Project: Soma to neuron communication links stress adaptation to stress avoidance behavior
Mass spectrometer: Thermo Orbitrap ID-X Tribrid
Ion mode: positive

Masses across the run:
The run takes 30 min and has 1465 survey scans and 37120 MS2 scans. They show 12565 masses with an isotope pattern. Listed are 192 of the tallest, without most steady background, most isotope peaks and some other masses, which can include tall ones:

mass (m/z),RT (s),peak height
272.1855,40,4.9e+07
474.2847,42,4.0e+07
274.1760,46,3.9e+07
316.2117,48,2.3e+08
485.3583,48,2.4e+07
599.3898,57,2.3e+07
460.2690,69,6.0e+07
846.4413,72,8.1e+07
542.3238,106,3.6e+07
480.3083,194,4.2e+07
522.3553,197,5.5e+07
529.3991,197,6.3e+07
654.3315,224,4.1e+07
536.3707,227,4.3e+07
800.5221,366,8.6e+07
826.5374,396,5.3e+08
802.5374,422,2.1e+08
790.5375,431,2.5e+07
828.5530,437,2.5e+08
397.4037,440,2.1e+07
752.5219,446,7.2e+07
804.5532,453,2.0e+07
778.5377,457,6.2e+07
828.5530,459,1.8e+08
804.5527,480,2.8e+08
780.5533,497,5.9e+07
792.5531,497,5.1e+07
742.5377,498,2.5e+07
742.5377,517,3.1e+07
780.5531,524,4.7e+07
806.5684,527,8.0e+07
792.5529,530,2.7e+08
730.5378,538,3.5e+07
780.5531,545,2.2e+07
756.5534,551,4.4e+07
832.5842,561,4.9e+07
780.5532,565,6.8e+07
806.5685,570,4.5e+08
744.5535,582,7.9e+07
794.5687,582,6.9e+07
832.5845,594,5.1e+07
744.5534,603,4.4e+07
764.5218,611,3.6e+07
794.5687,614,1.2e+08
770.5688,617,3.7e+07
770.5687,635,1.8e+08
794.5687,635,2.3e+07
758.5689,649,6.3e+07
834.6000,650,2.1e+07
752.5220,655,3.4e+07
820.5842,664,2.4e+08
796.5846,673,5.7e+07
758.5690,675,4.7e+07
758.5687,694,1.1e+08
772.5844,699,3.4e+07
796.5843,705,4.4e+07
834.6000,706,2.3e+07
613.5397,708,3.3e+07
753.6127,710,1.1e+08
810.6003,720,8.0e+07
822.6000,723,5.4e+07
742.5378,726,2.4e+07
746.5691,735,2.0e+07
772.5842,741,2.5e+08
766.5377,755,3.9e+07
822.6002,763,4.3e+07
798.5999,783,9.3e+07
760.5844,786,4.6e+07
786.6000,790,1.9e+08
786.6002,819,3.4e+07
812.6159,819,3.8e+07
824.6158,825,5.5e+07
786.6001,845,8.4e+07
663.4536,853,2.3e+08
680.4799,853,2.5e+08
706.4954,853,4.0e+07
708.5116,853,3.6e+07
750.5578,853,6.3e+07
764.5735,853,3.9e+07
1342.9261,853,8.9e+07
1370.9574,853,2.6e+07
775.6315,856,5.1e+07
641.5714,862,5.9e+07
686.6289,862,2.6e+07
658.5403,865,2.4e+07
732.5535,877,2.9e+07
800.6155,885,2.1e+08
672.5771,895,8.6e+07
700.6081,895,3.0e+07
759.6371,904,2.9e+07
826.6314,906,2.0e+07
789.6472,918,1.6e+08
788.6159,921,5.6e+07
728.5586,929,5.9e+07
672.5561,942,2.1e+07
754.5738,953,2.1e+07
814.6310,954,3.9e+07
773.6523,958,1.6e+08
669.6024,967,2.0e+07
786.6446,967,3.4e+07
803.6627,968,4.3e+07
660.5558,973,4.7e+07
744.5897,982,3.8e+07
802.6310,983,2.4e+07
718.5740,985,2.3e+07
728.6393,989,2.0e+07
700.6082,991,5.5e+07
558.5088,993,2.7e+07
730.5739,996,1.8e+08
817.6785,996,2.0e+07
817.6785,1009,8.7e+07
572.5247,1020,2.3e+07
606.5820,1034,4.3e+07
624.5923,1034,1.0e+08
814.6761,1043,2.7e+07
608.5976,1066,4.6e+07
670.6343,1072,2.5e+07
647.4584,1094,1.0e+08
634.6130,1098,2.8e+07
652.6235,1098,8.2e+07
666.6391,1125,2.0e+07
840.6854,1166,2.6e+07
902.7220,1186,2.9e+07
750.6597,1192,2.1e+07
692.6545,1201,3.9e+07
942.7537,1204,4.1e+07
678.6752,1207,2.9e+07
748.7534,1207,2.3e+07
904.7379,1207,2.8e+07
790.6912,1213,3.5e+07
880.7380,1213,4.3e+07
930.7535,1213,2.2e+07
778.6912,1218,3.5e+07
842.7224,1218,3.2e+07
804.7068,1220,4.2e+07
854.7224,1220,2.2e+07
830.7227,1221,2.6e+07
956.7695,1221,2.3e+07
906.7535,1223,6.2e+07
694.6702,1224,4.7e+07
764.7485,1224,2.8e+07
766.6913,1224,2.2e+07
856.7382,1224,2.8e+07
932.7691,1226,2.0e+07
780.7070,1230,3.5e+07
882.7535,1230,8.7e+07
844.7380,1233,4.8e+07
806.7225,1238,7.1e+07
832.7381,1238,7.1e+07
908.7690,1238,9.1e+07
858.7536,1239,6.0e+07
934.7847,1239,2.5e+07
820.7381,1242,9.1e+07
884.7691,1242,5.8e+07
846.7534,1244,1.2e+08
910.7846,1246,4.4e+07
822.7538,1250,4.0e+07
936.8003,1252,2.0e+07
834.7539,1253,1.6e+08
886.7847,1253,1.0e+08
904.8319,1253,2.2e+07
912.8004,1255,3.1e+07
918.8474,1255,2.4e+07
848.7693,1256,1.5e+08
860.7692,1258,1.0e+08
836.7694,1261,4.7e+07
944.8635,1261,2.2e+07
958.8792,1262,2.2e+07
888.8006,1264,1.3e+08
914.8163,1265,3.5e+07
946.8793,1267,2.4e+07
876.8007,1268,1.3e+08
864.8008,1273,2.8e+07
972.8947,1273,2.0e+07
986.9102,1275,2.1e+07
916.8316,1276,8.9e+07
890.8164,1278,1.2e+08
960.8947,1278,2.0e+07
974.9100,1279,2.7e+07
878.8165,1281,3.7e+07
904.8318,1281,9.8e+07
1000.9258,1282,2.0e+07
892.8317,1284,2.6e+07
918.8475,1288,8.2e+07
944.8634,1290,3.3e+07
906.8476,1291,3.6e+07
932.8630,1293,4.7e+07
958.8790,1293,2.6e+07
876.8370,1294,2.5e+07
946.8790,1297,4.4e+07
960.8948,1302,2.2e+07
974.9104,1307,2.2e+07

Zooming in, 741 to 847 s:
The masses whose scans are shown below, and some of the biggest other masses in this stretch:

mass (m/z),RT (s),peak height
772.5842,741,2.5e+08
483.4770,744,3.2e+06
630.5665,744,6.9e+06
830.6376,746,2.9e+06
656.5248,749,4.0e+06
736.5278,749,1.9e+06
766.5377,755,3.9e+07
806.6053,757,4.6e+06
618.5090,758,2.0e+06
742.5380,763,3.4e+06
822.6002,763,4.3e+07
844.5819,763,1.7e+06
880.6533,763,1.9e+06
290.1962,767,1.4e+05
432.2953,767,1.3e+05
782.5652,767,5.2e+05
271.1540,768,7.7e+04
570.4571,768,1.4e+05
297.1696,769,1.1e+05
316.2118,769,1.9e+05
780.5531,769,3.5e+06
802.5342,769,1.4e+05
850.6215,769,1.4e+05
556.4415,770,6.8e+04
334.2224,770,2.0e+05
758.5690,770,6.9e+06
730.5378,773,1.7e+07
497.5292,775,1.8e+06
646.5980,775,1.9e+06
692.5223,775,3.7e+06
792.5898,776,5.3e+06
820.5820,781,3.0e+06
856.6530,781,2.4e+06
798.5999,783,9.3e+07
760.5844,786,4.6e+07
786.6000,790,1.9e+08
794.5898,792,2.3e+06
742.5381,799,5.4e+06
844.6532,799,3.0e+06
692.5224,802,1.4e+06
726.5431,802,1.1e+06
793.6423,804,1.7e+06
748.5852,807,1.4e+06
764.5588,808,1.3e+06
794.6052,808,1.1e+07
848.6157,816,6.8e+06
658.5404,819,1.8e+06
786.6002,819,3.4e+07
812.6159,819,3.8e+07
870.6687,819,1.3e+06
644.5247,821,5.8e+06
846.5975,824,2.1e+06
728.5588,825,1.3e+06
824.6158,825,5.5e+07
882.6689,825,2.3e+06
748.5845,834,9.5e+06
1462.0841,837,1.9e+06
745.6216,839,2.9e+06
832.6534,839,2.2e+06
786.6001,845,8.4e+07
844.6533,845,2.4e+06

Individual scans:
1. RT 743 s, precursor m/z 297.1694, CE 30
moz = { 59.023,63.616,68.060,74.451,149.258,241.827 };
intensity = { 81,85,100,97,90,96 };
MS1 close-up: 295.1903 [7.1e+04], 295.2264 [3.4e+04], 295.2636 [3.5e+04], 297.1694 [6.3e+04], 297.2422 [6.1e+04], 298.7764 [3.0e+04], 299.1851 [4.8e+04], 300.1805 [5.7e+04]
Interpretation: Tentative composition C16H25O5+. Another ion of the same compound would help confirm this. Much of the strong signal is not assigned to this ion.

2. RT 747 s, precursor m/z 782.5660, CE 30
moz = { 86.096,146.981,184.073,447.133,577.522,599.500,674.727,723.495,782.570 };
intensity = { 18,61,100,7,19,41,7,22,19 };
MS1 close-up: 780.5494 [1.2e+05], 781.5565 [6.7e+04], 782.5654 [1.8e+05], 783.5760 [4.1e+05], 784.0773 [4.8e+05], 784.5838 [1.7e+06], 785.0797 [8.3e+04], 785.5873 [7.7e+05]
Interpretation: Tentative: PC 34:1 (C42H82NO8P, [M+Na]+).
Peaks:
m/z 86.096 C5H12N+
m/z 146.981 C2H5NaO4P+
m/z 599.500 C37H68NaO4+
m/z 782.570 C42H82NNaO8P+ precursor

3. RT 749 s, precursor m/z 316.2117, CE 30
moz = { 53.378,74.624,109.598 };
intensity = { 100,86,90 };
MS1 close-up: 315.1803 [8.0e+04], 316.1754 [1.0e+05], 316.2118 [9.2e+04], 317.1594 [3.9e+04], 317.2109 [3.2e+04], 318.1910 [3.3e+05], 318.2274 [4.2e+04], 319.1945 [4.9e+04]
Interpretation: Tentative composition C16H30NO5+. This scan alone may not settle the call. Much of the strong signal is not assigned to this ion. The spectrum may be mixed.

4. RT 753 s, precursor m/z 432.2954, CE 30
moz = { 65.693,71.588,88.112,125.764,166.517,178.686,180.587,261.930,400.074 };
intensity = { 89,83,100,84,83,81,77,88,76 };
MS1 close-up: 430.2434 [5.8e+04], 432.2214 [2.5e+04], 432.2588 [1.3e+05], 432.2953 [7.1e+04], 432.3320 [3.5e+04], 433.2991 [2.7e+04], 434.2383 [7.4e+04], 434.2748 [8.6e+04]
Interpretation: Tentative composition C22H42NO7+. This scan alone may not settle the call. Much of the strong signal is not assigned to this ion. The spectrum may be mixed.

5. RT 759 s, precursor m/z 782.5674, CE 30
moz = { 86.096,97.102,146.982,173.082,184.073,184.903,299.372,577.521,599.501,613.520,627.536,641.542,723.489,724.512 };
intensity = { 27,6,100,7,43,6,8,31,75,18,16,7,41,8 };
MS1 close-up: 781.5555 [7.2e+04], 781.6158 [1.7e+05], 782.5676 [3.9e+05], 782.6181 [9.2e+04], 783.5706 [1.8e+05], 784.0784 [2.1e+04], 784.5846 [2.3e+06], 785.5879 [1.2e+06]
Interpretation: The ion is C42H82NNaO8P+. Estimated probability 0.97.
Peaks:
m/z 86.096 C5H12N+
m/z 97.102 C7H13+
m/z 146.982 C2H5NaO4P+
m/z 577.521 C40H67NO+•

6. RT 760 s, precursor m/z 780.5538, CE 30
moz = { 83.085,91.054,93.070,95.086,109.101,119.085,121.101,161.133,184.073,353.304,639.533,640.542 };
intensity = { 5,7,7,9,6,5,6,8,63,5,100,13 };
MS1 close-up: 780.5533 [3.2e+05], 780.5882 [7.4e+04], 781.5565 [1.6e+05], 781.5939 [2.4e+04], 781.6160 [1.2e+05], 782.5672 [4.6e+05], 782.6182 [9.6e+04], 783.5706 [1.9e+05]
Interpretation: Tentative composition C42H80NNaO8P+. Another ion of the same compound would help confirm this. Estimated probability 0.81.
Peaks:
m/z 83.085 C6H11+
m/z 91.054 C7H7+
m/z 93.070 C7H9+
m/z 95.086 C7H11+
m/z 109.101 C8H13+
m/z 119.085 C9H11+
m/z 121.101 C9H13+
m/z 161.133 C12H17+
m/z 353.304 C22H41O3+
m/z 640.542 C38H75NO4P+

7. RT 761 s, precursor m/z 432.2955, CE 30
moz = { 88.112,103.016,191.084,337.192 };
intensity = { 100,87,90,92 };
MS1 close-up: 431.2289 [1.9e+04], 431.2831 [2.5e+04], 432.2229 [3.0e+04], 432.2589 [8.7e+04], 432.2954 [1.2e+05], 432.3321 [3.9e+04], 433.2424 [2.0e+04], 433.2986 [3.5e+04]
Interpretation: Tentative composition C22H42NO7+. This scan alone may not settle the call. Much of the strong signal is not assigned to this ion. The spectrum may be mixed.

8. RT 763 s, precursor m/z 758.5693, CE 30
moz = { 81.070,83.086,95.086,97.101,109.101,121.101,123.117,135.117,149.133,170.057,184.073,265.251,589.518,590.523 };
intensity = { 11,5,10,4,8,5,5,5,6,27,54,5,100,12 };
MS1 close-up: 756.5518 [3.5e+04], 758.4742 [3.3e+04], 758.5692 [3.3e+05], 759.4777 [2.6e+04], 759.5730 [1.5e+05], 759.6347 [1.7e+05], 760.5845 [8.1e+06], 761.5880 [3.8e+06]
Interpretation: Fragments are those of a phosphatidylcholine. Mass fits PC 34:2, C42H80NO8P, as [M+H]+.
Peaks:
m/z 81.070 C6H9+
m/z 83.086 C6H11+
m/z 95.086 C7H11+
m/z 97.101 C7H13+
m/z 109.101 C8H13+
m/z 121.101 C9H13+
m/z 123.117 C9H15+
m/z 135.117 C10H15+
m/z 170.057 C4H13NO4P+
m/z 184.073 C5H15NO4P+
m/z 265.251 C18H33O+
m/z 589.518 C38H69O4+

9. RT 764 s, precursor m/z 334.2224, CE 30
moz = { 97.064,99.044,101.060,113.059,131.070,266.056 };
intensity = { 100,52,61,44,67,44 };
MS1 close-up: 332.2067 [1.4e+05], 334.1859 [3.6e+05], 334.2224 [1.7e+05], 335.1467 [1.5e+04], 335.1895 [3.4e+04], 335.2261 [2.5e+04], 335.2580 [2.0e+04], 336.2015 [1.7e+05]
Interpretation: The ion is C16H32NO6+. Estimated probability 0.95.
Peaks:
m/z 97.064 C6H9O+
m/z 99.044 C5H7O2+
m/z 101.060 C5H9O2+
m/z 113.059 C6H9O2+
m/z 131.070 C6H11O3+

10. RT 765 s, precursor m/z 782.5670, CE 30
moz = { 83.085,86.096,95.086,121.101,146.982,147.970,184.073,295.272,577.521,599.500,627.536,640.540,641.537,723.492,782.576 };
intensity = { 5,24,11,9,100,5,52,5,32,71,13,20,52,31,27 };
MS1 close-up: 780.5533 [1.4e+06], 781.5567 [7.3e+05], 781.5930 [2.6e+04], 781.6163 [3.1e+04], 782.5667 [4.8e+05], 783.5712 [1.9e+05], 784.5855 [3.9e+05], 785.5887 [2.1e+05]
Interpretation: Lipid PC 34:1 (C42H82NO8P, [M+Na]+); chains and positions are not fixed. Estimated probability 0.93.
Peaks:
m/z 83.085 C6H11+
m/z 86.096 C5H12N+
m/z 95.086 C7H11+
m/z 121.101 C9H13+
m/z 146.982 C2H5NaO4P+
m/z 577.521 C40H67NO+•
m/z 723.492 C39H73NaO8P+

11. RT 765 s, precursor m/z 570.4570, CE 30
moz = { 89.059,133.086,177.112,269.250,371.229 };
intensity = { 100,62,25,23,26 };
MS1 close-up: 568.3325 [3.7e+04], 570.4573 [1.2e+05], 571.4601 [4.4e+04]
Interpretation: C29H64NO9+; most likely C29H60O9 as [M+NH4]+. No structure assigned. Estimated probability 0.95.
Peaks:
m/z 89.059 C4H9O2+
m/z 133.086 C6H13O3+
m/z 177.112 C8H17O4+
Possible structures for C29H60O9 [M+NH4]+ (probability):
0.26 CCCCCCCCCCCC(C)OCCOCCOCCOCCOCCOCCOCCOCCO
0.14 CCCCCCCCCCCCCOCCOCCOCCOCCOCCOCCOCCOCCO
0.04 CCCCCCCCCCC(CC)OCCOCCOCCOCCOCCOCCOCCOCCO (in silico)
0.03 CCCCCCC(CCCCCC)OCCOCCOCCOCCOCCOCCOCCOCCO (in silico)
0.53 something else

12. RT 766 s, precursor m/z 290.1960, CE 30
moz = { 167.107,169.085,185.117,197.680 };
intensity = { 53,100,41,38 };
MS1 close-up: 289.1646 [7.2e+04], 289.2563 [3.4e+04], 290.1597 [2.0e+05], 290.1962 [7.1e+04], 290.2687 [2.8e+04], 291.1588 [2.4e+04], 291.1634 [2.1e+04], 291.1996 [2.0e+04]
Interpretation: Tentative composition C14H28NO5+. Much of the strong signal is not assigned to this ion. The spectrum may be mixed.

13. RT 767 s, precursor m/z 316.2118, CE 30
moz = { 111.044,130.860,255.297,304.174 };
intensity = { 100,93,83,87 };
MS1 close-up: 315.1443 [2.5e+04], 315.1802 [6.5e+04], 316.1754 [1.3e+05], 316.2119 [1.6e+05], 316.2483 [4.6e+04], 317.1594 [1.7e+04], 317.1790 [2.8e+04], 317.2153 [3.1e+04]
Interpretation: Tentative composition C16H30NO5+. Much of the strong signal is not assigned to this ion. The spectrum may be mixed.

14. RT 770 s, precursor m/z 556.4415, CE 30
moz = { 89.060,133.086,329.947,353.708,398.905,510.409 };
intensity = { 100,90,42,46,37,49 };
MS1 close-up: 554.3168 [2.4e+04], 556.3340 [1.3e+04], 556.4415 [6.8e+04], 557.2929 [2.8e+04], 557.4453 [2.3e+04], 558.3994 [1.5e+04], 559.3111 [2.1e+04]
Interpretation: C28H62NO9+; most likely C28H58O9 as [M+NH4]+. No structure assigned. Estimated probability 0.86.
Peaks:
m/z 89.060 C4H9O2+
m/z 133.086 C6H13O3+
Possible structures for C28H58O9 [M+NH4]+ (probability):
0.49 Octaethylene glycol monododecyl ether, CCCCCCCCCCCCOCCOCCOCCOCCOCCOCCOCCOCCO
0.10 CCCCCCOCCOCCOCCOCCOCCOCCOCCOCCOCCCCCC
0.08 CCCCCCCOCCOCCOCCOCCOCCOCCOCCOCCOCCCCC
0.33 something else

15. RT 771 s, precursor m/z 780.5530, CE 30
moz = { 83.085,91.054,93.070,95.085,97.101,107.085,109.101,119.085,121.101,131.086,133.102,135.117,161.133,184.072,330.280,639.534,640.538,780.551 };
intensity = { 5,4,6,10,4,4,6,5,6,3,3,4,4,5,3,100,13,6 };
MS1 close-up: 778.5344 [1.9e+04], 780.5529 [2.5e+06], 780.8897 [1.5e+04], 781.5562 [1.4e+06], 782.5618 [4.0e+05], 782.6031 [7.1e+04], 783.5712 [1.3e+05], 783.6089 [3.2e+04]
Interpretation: Tentative composition C42H80NNaO8P+. Estimated probability 0.87. Class: Glycerophospholipids. Another ion of the same compound would help confirm this.
Peaks:
m/z 83.085 C6H11+
m/z 93.070 C7H9+
m/z 95.085 C7H11+
m/z 107.085 C8H11+
m/z 109.101 C8H13+
m/z 119.085 C9H11+
m/z 121.101 C9H13+
m/z 135.117 C10H15+
m/z 780.551 C42H80NNaO8P+ precursor

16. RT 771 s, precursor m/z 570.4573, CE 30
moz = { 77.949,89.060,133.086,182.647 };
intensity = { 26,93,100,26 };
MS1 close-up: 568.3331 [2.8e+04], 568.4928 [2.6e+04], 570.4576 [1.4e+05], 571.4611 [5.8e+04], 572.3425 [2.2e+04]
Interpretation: C29H64NO9+; most likely C29H60O9 as [M+NH4]+. No structure assigned. Estimated probability 0.71.
Peaks:
m/z 89.060 C4H9O2+
m/z 133.086 C6H13O3+

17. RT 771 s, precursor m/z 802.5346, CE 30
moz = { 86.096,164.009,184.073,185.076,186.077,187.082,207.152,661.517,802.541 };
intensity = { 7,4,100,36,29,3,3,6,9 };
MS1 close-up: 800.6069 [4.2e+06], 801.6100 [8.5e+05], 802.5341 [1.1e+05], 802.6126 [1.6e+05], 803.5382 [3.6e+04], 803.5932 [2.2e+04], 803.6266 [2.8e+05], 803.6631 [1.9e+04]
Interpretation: The ion is C44H78NNaO8P+. Another ion of the same compound would help confirm this. Estimated probability 0.96.
Peaks:
m/z 86.096 C5H12N+
m/z 802.541 C44H78NNaO8P+ precursor

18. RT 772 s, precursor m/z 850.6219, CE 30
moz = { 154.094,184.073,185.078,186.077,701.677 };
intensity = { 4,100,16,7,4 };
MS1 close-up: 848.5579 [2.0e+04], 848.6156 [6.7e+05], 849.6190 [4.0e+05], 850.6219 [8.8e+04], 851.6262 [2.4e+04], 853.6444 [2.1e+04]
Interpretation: Tentative composition C49H87NO8P+.

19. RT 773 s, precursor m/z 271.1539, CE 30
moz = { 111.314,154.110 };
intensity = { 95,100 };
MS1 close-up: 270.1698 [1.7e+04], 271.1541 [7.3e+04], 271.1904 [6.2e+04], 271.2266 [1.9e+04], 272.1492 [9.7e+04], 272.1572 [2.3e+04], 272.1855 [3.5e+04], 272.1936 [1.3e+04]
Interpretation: Tentative composition C14H23O5+. Another ion of the same compound would help confirm this. Much of the strong signal is not assigned to this ion. The spectrum may be mixed.

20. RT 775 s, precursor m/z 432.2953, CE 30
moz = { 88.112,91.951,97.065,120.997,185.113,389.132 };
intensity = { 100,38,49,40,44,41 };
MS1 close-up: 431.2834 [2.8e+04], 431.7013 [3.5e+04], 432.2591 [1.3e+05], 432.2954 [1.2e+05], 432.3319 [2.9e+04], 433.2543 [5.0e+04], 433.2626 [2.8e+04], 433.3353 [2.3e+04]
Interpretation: Tentative composition C22H42NO7+. This scan alone may not settle the call. Much of the strong signal is not assigned to this ion. The spectrum may be mixed.

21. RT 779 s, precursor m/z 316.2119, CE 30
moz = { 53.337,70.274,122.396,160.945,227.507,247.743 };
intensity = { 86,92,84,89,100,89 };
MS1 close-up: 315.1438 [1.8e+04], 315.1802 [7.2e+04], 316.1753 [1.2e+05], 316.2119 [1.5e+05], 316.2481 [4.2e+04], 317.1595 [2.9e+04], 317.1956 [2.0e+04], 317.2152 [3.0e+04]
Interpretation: Tentative composition C16H30NO5+. This scan alone may not settle the call. Much of the strong signal is not assigned to this ion. The spectrum may be mixed.

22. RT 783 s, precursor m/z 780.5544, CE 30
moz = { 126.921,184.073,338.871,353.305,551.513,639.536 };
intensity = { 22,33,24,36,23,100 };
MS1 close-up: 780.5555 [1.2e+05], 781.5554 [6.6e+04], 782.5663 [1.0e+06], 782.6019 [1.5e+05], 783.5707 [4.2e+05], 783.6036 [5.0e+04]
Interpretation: The ion is C44H79NO8P+.

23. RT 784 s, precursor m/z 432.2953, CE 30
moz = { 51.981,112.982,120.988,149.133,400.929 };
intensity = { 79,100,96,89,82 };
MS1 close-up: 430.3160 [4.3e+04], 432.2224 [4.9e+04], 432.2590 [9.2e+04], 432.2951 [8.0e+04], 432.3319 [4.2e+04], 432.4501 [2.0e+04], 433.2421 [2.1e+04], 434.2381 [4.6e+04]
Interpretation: Tentative composition C22H42NO7+. This scan alone may not settle the call. Much of the strong signal is not assigned to this ion. The spectrum may be mixed.

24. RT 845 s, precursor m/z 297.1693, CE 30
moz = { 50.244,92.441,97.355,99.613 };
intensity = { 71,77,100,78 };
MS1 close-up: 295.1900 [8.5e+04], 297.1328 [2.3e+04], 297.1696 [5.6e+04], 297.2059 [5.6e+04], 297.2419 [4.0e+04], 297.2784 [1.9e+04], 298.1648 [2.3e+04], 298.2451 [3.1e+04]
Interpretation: Tentative composition C16H25O5+. Another ion of the same compound would help confirm this. Much of the strong signal is not assigned to this ion. The spectrum may be mixed.

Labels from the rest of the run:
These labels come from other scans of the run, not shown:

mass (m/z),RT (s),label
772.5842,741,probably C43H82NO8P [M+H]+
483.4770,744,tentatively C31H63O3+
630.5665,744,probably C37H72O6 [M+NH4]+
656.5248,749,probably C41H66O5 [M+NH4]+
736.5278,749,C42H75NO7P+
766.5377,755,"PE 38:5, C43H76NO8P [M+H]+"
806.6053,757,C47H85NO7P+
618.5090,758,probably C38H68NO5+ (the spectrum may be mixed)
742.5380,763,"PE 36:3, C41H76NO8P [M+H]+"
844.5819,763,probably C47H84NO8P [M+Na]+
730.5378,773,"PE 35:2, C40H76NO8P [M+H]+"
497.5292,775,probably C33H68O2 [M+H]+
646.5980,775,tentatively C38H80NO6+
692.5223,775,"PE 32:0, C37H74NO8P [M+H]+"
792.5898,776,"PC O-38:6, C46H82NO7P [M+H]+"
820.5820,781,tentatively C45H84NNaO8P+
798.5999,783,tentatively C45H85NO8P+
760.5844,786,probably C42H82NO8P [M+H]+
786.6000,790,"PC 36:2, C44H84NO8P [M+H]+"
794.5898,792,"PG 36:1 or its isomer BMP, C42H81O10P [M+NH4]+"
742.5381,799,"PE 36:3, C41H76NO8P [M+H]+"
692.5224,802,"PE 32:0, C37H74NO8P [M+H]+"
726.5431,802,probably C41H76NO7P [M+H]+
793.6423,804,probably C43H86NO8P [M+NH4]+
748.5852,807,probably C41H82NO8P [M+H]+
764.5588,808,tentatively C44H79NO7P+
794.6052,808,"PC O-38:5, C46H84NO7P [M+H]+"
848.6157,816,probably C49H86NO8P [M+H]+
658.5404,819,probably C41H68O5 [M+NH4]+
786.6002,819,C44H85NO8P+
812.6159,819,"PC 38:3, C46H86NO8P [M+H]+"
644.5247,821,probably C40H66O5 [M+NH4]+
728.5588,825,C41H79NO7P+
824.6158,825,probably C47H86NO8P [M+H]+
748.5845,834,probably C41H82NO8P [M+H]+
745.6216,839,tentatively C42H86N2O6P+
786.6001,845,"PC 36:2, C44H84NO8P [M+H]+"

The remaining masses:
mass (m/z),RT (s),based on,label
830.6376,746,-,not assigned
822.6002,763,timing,probably [M+H]+ of the molecule that gives 844.5819 (C47H84NO8P)
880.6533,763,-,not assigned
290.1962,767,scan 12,tentatively C14H28NO5+ (the spectrum may be mixed)
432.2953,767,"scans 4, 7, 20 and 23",tentatively C22H42NO7+ (the spectrum may be mixed)
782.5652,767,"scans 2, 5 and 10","PC 34:1, C42H82NO8P [M+Na]+"
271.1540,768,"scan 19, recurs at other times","tentatively C14H23O5+ (the spectrum may be mixed) (perhaps background, or a peak's tail)"
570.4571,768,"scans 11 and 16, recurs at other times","probably C29H60O9 [M+NH4]+ (perhaps background, or a peak's tail)"
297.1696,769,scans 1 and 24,tentatively C16H25O5+ (the spectrum may be mixed)
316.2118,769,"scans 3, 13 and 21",tentatively C16H30NO5+ (the spectrum may be mixed)
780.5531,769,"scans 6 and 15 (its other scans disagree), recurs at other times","tentatively C42H80NNaO8P+ (perhaps background, or a peak's tail)"
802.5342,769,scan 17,probably C44H78NNaO8P+
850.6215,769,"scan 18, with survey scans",probably an isotope peak of 848.6156
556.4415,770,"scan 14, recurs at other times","probably C28H58O9 [M+NH4]+ (perhaps background, or a peak's tail)"
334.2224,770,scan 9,C16H32NO6+
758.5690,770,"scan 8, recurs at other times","PC 34:2, C42H80NO8P [M+H]+ (perhaps background, or a peak's tail)"
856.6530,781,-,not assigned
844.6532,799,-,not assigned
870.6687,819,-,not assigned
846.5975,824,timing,probably [M+Na]+ of the molecule that gives 824.6158 (C47H86NO8P)
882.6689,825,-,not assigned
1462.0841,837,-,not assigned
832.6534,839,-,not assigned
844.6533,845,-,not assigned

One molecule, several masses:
- At 763 s, 2 masses probably come from one molecule, C47H84NO8P: 844.5819 [M+Na]+ and 822.6002 [M+H]+.
- At 825 s, 2 masses probably come from one molecule, C47H86NO8P: 824.6158 [M+H]+ and 846.5975 [M+Na]+.